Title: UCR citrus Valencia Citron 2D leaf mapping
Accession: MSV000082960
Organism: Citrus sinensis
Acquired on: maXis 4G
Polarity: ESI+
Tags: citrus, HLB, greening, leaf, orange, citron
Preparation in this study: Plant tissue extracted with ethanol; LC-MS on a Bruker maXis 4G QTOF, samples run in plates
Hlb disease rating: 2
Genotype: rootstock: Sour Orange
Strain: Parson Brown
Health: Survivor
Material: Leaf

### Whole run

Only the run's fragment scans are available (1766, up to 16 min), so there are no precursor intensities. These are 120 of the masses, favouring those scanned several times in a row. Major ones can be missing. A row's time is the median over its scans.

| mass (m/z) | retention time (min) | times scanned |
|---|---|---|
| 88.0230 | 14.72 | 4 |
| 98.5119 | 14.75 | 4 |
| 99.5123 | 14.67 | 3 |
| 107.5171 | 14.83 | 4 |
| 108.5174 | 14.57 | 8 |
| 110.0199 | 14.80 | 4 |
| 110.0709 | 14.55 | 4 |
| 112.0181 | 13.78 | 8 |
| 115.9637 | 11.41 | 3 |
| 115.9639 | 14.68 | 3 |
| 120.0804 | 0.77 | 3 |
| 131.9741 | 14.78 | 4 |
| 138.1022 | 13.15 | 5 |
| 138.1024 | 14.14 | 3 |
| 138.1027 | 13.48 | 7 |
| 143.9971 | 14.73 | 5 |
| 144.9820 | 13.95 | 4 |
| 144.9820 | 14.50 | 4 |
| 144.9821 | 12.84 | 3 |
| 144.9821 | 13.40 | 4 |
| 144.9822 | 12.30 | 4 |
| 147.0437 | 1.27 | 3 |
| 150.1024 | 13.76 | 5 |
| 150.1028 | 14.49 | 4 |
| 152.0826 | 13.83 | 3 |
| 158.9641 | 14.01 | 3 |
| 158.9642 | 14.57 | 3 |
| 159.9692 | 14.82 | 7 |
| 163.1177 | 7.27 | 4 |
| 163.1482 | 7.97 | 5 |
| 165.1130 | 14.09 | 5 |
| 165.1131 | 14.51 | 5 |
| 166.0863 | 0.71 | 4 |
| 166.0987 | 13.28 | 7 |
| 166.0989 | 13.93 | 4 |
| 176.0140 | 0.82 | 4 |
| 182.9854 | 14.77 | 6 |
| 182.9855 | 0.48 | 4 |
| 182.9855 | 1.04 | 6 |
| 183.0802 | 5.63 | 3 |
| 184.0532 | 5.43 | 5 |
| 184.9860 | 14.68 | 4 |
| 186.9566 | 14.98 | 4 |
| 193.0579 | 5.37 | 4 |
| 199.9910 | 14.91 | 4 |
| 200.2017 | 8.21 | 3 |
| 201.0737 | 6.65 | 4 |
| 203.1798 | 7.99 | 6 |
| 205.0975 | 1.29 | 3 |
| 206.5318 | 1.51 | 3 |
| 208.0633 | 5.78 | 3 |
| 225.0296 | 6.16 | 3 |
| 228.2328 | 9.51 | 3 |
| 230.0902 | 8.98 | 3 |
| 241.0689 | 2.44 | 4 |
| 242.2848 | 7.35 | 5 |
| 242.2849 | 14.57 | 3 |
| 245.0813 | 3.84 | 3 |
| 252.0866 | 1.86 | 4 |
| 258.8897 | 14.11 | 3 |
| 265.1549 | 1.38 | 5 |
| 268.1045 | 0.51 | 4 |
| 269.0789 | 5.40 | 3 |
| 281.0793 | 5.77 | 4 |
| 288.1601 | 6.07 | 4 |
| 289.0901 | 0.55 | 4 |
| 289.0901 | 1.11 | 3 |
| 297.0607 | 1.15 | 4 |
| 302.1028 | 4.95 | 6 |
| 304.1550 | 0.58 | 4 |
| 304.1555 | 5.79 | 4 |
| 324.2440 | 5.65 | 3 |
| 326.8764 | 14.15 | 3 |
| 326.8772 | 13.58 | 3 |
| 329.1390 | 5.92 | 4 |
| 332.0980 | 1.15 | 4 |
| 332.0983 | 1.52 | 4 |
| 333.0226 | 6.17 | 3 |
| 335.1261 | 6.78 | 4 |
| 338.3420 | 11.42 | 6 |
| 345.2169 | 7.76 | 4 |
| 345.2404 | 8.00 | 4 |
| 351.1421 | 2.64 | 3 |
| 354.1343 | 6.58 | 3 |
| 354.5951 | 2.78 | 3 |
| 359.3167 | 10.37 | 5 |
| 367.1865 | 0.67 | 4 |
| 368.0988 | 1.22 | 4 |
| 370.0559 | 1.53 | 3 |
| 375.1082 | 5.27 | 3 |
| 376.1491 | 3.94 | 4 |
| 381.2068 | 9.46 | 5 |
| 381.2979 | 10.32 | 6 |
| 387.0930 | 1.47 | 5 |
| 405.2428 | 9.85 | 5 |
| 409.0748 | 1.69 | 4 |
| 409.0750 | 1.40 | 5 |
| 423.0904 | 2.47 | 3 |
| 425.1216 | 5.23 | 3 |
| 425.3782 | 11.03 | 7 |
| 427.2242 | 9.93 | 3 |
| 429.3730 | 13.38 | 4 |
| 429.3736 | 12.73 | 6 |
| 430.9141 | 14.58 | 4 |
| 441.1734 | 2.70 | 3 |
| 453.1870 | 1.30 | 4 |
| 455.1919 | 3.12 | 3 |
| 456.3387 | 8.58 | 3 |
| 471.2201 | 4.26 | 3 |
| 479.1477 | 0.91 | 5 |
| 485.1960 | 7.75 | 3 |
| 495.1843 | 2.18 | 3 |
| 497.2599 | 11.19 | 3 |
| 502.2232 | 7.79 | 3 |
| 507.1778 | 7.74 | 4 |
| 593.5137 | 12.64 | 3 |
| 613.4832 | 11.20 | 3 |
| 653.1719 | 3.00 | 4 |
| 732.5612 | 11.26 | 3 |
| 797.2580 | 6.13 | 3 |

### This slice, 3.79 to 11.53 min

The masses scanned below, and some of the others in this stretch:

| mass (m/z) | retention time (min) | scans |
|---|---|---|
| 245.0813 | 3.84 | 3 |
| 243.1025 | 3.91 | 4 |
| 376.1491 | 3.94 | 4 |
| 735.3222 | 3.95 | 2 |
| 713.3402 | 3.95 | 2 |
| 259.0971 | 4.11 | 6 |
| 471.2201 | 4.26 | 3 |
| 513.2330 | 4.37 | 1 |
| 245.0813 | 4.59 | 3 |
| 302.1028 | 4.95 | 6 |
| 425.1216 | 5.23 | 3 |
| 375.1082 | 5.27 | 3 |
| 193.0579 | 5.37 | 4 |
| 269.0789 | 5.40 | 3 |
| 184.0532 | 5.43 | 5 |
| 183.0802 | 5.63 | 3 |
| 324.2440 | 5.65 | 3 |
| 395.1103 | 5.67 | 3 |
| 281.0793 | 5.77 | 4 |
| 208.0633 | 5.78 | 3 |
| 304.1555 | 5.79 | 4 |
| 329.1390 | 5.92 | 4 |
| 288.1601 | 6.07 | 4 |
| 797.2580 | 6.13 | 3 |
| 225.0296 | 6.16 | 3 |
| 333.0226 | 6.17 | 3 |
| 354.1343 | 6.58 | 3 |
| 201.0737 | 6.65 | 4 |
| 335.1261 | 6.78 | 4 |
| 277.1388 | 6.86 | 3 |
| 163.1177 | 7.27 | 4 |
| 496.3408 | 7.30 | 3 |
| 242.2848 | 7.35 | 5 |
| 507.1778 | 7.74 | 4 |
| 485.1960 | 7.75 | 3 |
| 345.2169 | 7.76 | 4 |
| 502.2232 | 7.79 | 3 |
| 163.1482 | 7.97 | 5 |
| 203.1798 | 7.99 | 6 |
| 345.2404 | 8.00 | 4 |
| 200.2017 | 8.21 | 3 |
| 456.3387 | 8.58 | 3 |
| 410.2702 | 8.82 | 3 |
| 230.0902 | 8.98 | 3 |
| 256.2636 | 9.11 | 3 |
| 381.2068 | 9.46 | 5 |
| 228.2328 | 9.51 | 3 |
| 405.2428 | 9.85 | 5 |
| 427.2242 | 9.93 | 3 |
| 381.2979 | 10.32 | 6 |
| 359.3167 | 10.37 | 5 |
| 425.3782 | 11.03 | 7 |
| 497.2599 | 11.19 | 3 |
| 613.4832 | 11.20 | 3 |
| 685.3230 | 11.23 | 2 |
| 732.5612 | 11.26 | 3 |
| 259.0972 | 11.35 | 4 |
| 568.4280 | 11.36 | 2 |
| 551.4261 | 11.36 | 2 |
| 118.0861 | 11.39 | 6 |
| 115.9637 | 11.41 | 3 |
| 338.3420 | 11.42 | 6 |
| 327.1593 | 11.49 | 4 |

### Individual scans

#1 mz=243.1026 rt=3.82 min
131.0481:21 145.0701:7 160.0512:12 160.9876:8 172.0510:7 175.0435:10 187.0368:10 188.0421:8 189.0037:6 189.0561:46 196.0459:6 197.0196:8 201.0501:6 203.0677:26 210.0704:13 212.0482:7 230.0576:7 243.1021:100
Likely formula C15H14O3 ([M+H]+, ion C15H15O3+).

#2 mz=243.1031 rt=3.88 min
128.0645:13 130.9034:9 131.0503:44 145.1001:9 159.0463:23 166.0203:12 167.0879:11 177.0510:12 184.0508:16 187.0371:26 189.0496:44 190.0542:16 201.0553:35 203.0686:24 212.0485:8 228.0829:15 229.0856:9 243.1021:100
Precursor loses C3H6 to 201.0553. Likely formula C15H14O3 ([M+H]+, ion C15H15O3+).

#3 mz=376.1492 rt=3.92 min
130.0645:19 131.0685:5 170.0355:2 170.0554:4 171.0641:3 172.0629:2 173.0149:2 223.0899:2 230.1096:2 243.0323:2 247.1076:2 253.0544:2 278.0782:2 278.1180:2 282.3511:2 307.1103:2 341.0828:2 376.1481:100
Best ion formula, uncertain: C22H22N3OS+. A better scan would help confirm this. (p = 0.71)

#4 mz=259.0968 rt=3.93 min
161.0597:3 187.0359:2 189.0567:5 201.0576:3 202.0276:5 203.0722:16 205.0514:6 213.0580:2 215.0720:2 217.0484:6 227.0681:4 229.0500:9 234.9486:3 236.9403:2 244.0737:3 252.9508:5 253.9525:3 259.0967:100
Precursor loses C3H6 to 217.0484. The ion is C15H15O4+. A better scan would help confirm this.

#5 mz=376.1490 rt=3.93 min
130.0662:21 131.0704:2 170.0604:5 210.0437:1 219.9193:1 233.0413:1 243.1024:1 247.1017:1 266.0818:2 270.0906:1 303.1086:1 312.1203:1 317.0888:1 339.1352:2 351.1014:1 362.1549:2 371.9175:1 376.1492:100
Best ion formula, uncertain: C22H22N3OS+. A better scan would help confirm this. (p = 0.71)

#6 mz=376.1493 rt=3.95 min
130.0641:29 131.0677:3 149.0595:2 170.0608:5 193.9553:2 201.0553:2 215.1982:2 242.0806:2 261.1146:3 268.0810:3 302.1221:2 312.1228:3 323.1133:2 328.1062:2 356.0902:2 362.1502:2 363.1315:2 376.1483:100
Best ion formula, uncertain: C22H22N3OS+. A better scan would help confirm this. (p = 0.71)

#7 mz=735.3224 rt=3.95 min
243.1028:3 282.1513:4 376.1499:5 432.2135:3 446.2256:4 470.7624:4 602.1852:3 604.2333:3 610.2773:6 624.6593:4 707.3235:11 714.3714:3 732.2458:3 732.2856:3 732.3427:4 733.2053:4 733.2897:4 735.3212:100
Precursor loses CO to 707.3235. Tentatively Citrusin II, CC1NC(=O)C2CCCN2C(=O)CNC(=O)CNC(=O)C(Cc2c[nH]c3ccccc23)NC(=O)C(Cc2ccccc2)NC(=O)C2CCCN2C1=O or a related isomer (C37H44N8O7, [M+Na]+). A better scan would help confirm this. (p = 0.51)

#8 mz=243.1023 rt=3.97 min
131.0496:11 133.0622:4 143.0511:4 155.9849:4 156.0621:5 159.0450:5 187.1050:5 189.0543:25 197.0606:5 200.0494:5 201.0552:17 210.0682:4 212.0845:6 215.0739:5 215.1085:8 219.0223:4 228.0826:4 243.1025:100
Precursor loses CO to 215.1085, C3H6 to 201.0552, C2H6O to 197.0606. The ion is C15H15O3+.

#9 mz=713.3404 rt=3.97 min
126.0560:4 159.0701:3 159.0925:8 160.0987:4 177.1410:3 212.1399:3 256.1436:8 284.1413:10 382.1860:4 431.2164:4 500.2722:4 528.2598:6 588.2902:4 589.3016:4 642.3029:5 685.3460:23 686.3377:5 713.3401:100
Comes out with scan 7, and together they fit one molecule, C37H44N8O7, as [M+Na]+ there and [M+H]+ here. The ion is then C37H45N8O7+.
Chance of each structure for C37H44N8O7 [M+H]+:
- CC1NC(=O)CNC(=O)CNC(=O)C(Cc2ccccc2)NC(=O)C(Cc2c[nH]c3ccccc23)NC(=O)C2CCCN2C(=O)C2CCCN2C1=O (in silico) (19%)
- something else (81%)

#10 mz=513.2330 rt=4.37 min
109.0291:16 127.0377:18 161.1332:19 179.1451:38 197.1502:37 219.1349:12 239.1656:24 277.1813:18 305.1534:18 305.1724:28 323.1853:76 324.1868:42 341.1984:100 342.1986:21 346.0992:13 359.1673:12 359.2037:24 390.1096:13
By mass alone: 161.1332 C12H17+.

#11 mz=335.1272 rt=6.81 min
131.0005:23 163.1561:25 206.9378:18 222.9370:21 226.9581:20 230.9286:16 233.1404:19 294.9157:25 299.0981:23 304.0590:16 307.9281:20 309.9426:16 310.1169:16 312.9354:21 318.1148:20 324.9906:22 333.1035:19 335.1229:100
Best ion formula, uncertain: C19H20NaO4+. This ion alone may not settle the call. Some main peaks are unassigned, so the spectrum may be mixed.

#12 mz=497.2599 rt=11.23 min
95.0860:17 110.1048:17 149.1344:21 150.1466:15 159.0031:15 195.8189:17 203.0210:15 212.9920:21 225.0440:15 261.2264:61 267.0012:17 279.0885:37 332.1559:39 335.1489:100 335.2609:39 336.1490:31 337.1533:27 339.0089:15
By mass alone: 95.0860 C7H11+.

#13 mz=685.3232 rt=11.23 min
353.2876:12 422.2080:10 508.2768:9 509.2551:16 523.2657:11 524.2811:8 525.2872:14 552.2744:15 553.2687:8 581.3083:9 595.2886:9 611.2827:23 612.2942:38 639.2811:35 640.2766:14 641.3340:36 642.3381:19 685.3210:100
Precursor loses CO2 to 641.3340, C2H6O to 639.2811, C6H10O5 to 523.2657.

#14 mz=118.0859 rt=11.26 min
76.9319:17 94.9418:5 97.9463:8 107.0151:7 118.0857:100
Best ion formula, uncertain: C5H12NO2+.

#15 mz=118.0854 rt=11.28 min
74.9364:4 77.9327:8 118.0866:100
Best ion formula, uncertain: C5H12NO2+. A better scan would help confirm this.

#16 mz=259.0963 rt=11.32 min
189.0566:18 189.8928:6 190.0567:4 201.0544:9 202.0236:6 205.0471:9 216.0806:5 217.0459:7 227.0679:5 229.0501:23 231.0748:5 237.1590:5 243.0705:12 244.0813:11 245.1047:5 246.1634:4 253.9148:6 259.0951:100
Likely formula C15H14O4 ([M+H]+, ion C15H15O4+).

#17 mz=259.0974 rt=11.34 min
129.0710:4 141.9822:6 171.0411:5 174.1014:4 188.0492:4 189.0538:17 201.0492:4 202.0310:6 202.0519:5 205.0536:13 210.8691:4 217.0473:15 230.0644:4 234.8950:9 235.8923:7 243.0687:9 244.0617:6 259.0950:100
Best ion formula, uncertain: C15H15O4+.

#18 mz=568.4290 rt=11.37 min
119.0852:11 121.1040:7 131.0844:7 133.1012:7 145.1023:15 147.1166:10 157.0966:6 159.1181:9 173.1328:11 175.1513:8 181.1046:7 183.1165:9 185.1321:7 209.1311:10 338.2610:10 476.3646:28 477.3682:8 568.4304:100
By mass alone: 173.1328 C13H17+, 147.1166 C11H15+, 133.1012 C10H13+.

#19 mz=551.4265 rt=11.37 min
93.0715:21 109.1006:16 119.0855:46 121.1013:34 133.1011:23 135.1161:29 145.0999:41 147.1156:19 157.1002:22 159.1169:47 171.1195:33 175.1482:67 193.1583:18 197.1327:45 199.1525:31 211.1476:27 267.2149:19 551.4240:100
Best ion formula, uncertain: C40H55O+. (p = 0.87). Likely class: Prenol lipids.
Chance of each structure for C40H56O2 [M+H-H2O]+:
- Lutein, CC(C=CC=C(C)C=CC1=C(C)CC(O)CC1(C)C)=CC=CC=C(C)C=CC=C(C)C=CC1C(C)=CC(O)CC1(C)C (25%)
- something else (75%)

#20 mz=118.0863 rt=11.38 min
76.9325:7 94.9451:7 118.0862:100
Best ion formula, uncertain: C5H12NO2+.

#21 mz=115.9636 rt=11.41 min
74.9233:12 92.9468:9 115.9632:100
Reads as inorganic or metal-containing ion. A better scan would help confirm this. (p = 0.78)

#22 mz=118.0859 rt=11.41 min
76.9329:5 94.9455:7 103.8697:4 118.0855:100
Best ion formula, uncertain: C5H12NO2+.

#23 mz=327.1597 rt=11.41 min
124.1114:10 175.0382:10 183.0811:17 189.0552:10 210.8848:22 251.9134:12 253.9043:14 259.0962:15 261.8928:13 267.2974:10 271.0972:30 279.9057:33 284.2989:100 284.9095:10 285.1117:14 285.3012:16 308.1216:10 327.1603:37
Precursor loses C3H6 to 285.1117, C4H8 to 271.0972, C5H8 to 259.0962. Best ion formula, uncertain: C20H23O4+. A better scan would help confirm this. Some main peaks are unassigned, so the spectrum may be mixed.

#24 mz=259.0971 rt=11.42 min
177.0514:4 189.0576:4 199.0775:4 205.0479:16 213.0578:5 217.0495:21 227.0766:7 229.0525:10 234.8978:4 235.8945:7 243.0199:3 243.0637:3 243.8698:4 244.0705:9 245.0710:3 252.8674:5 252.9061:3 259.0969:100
Precursor loses C3H6 to 217.0495, C2H4O2 to 199.0775. Likely formula C15H14O4 ([M+H]+, ion C15H15O4+).

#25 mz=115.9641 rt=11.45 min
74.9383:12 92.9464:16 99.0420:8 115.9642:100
Reads as inorganic or metal-containing ion. A better scan would help confirm this. (p = 0.77)

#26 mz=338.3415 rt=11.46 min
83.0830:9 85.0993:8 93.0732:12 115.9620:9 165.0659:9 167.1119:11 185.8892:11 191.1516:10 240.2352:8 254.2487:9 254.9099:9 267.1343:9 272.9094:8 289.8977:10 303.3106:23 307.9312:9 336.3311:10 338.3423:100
The ion is C22H44NO+. A better scan would help confirm this.

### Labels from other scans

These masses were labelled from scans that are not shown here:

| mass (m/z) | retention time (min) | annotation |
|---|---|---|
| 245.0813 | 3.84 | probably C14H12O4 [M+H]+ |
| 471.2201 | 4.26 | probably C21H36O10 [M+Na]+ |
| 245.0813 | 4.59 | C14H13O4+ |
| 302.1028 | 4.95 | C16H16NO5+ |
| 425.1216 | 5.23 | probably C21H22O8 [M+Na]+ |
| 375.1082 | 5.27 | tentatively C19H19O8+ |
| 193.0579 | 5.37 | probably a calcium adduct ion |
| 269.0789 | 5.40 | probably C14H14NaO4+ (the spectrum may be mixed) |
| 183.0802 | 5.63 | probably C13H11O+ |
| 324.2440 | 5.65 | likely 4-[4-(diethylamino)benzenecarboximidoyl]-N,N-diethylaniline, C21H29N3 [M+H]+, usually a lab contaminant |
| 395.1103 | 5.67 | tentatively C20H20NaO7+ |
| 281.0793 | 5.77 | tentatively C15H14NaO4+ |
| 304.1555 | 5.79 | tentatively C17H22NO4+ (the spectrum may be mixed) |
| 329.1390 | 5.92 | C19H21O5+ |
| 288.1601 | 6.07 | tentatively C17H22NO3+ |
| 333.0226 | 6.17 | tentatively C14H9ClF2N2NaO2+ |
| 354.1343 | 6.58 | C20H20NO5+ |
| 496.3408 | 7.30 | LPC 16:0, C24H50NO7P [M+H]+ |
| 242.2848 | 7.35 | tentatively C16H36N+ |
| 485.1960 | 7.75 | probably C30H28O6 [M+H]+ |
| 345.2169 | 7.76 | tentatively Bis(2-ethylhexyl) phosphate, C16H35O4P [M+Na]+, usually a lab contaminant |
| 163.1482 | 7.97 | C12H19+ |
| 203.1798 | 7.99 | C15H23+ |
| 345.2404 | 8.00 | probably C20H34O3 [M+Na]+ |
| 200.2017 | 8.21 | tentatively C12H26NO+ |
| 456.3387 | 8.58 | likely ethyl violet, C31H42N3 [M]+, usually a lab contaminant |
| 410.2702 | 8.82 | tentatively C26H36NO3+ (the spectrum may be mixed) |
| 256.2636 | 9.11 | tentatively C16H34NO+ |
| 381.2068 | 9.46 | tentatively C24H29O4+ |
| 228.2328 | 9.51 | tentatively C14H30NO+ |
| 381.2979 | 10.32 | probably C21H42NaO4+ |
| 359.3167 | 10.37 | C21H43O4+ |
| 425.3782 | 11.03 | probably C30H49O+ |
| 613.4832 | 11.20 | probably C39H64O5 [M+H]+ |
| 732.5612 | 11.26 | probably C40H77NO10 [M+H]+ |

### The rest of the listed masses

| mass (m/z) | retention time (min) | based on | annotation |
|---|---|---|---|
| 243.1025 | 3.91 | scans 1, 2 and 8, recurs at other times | probably C15H14O3 [M+H]+ (perhaps background, or a peak's tail) |
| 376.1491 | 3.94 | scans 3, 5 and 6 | tentatively C22H22N3OS+ |
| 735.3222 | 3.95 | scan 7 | tentatively Citrusin II or an isomer, C37H44N8O7 [M+Na]+ |
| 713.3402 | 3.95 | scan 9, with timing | probably [M+H]+ of the molecule that gives 735.3222 (tentatively Citrusin II or an isomer) |
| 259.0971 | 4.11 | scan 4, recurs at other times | probably C15H15O4+ (perhaps background, or a peak's tail) |
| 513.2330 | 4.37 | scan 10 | unknown |
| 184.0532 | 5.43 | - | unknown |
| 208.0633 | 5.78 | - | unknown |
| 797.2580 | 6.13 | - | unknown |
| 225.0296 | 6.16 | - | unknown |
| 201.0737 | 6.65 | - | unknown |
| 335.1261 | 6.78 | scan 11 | tentatively C19H20NaO4+ (the spectrum may be mixed) |
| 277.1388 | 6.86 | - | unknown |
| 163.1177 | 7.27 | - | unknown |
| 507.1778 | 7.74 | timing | probably [M+Na]+ of the molecule that gives 485.1960 (C30H28O6) |
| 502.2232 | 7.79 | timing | probably [M+NH4]+ of the molecule that gives 485.1960 (C30H28O6) |
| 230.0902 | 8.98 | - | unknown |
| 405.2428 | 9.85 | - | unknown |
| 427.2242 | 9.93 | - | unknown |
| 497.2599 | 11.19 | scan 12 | unknown |
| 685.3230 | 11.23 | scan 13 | unknown |
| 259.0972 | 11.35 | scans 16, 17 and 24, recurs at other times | probably C15H14O4 [M+H]+ (perhaps background, or a peak's tail) |
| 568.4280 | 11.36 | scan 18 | unknown |
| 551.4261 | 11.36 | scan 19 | tentatively C40H55O+ |
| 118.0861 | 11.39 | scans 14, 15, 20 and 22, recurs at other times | tentatively C5H12NO2+ (perhaps background, or a peak's tail) |
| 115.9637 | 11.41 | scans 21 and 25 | probably an inorganic or metal-containing ion |
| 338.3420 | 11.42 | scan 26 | probably C22H44NO+ |
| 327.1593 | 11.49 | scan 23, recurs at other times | tentatively C20H23O4+ (the spectrum may be mixed) (perhaps background, or a peak's tail) |

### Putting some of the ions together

- At 3.95 min, 2 masses probably come from one molecule, tentatively Citrusin II or an isomer (C37H44N8O7): 735.3222 [M+Na]+ and 713.3402 [M+H]+.
- At 7.75 min, 3 masses probably come from one molecule, C30H28O6: 485.1960 [M+H]+, 507.1778 [M+Na]+ and 502.2232 [M+NH4]+.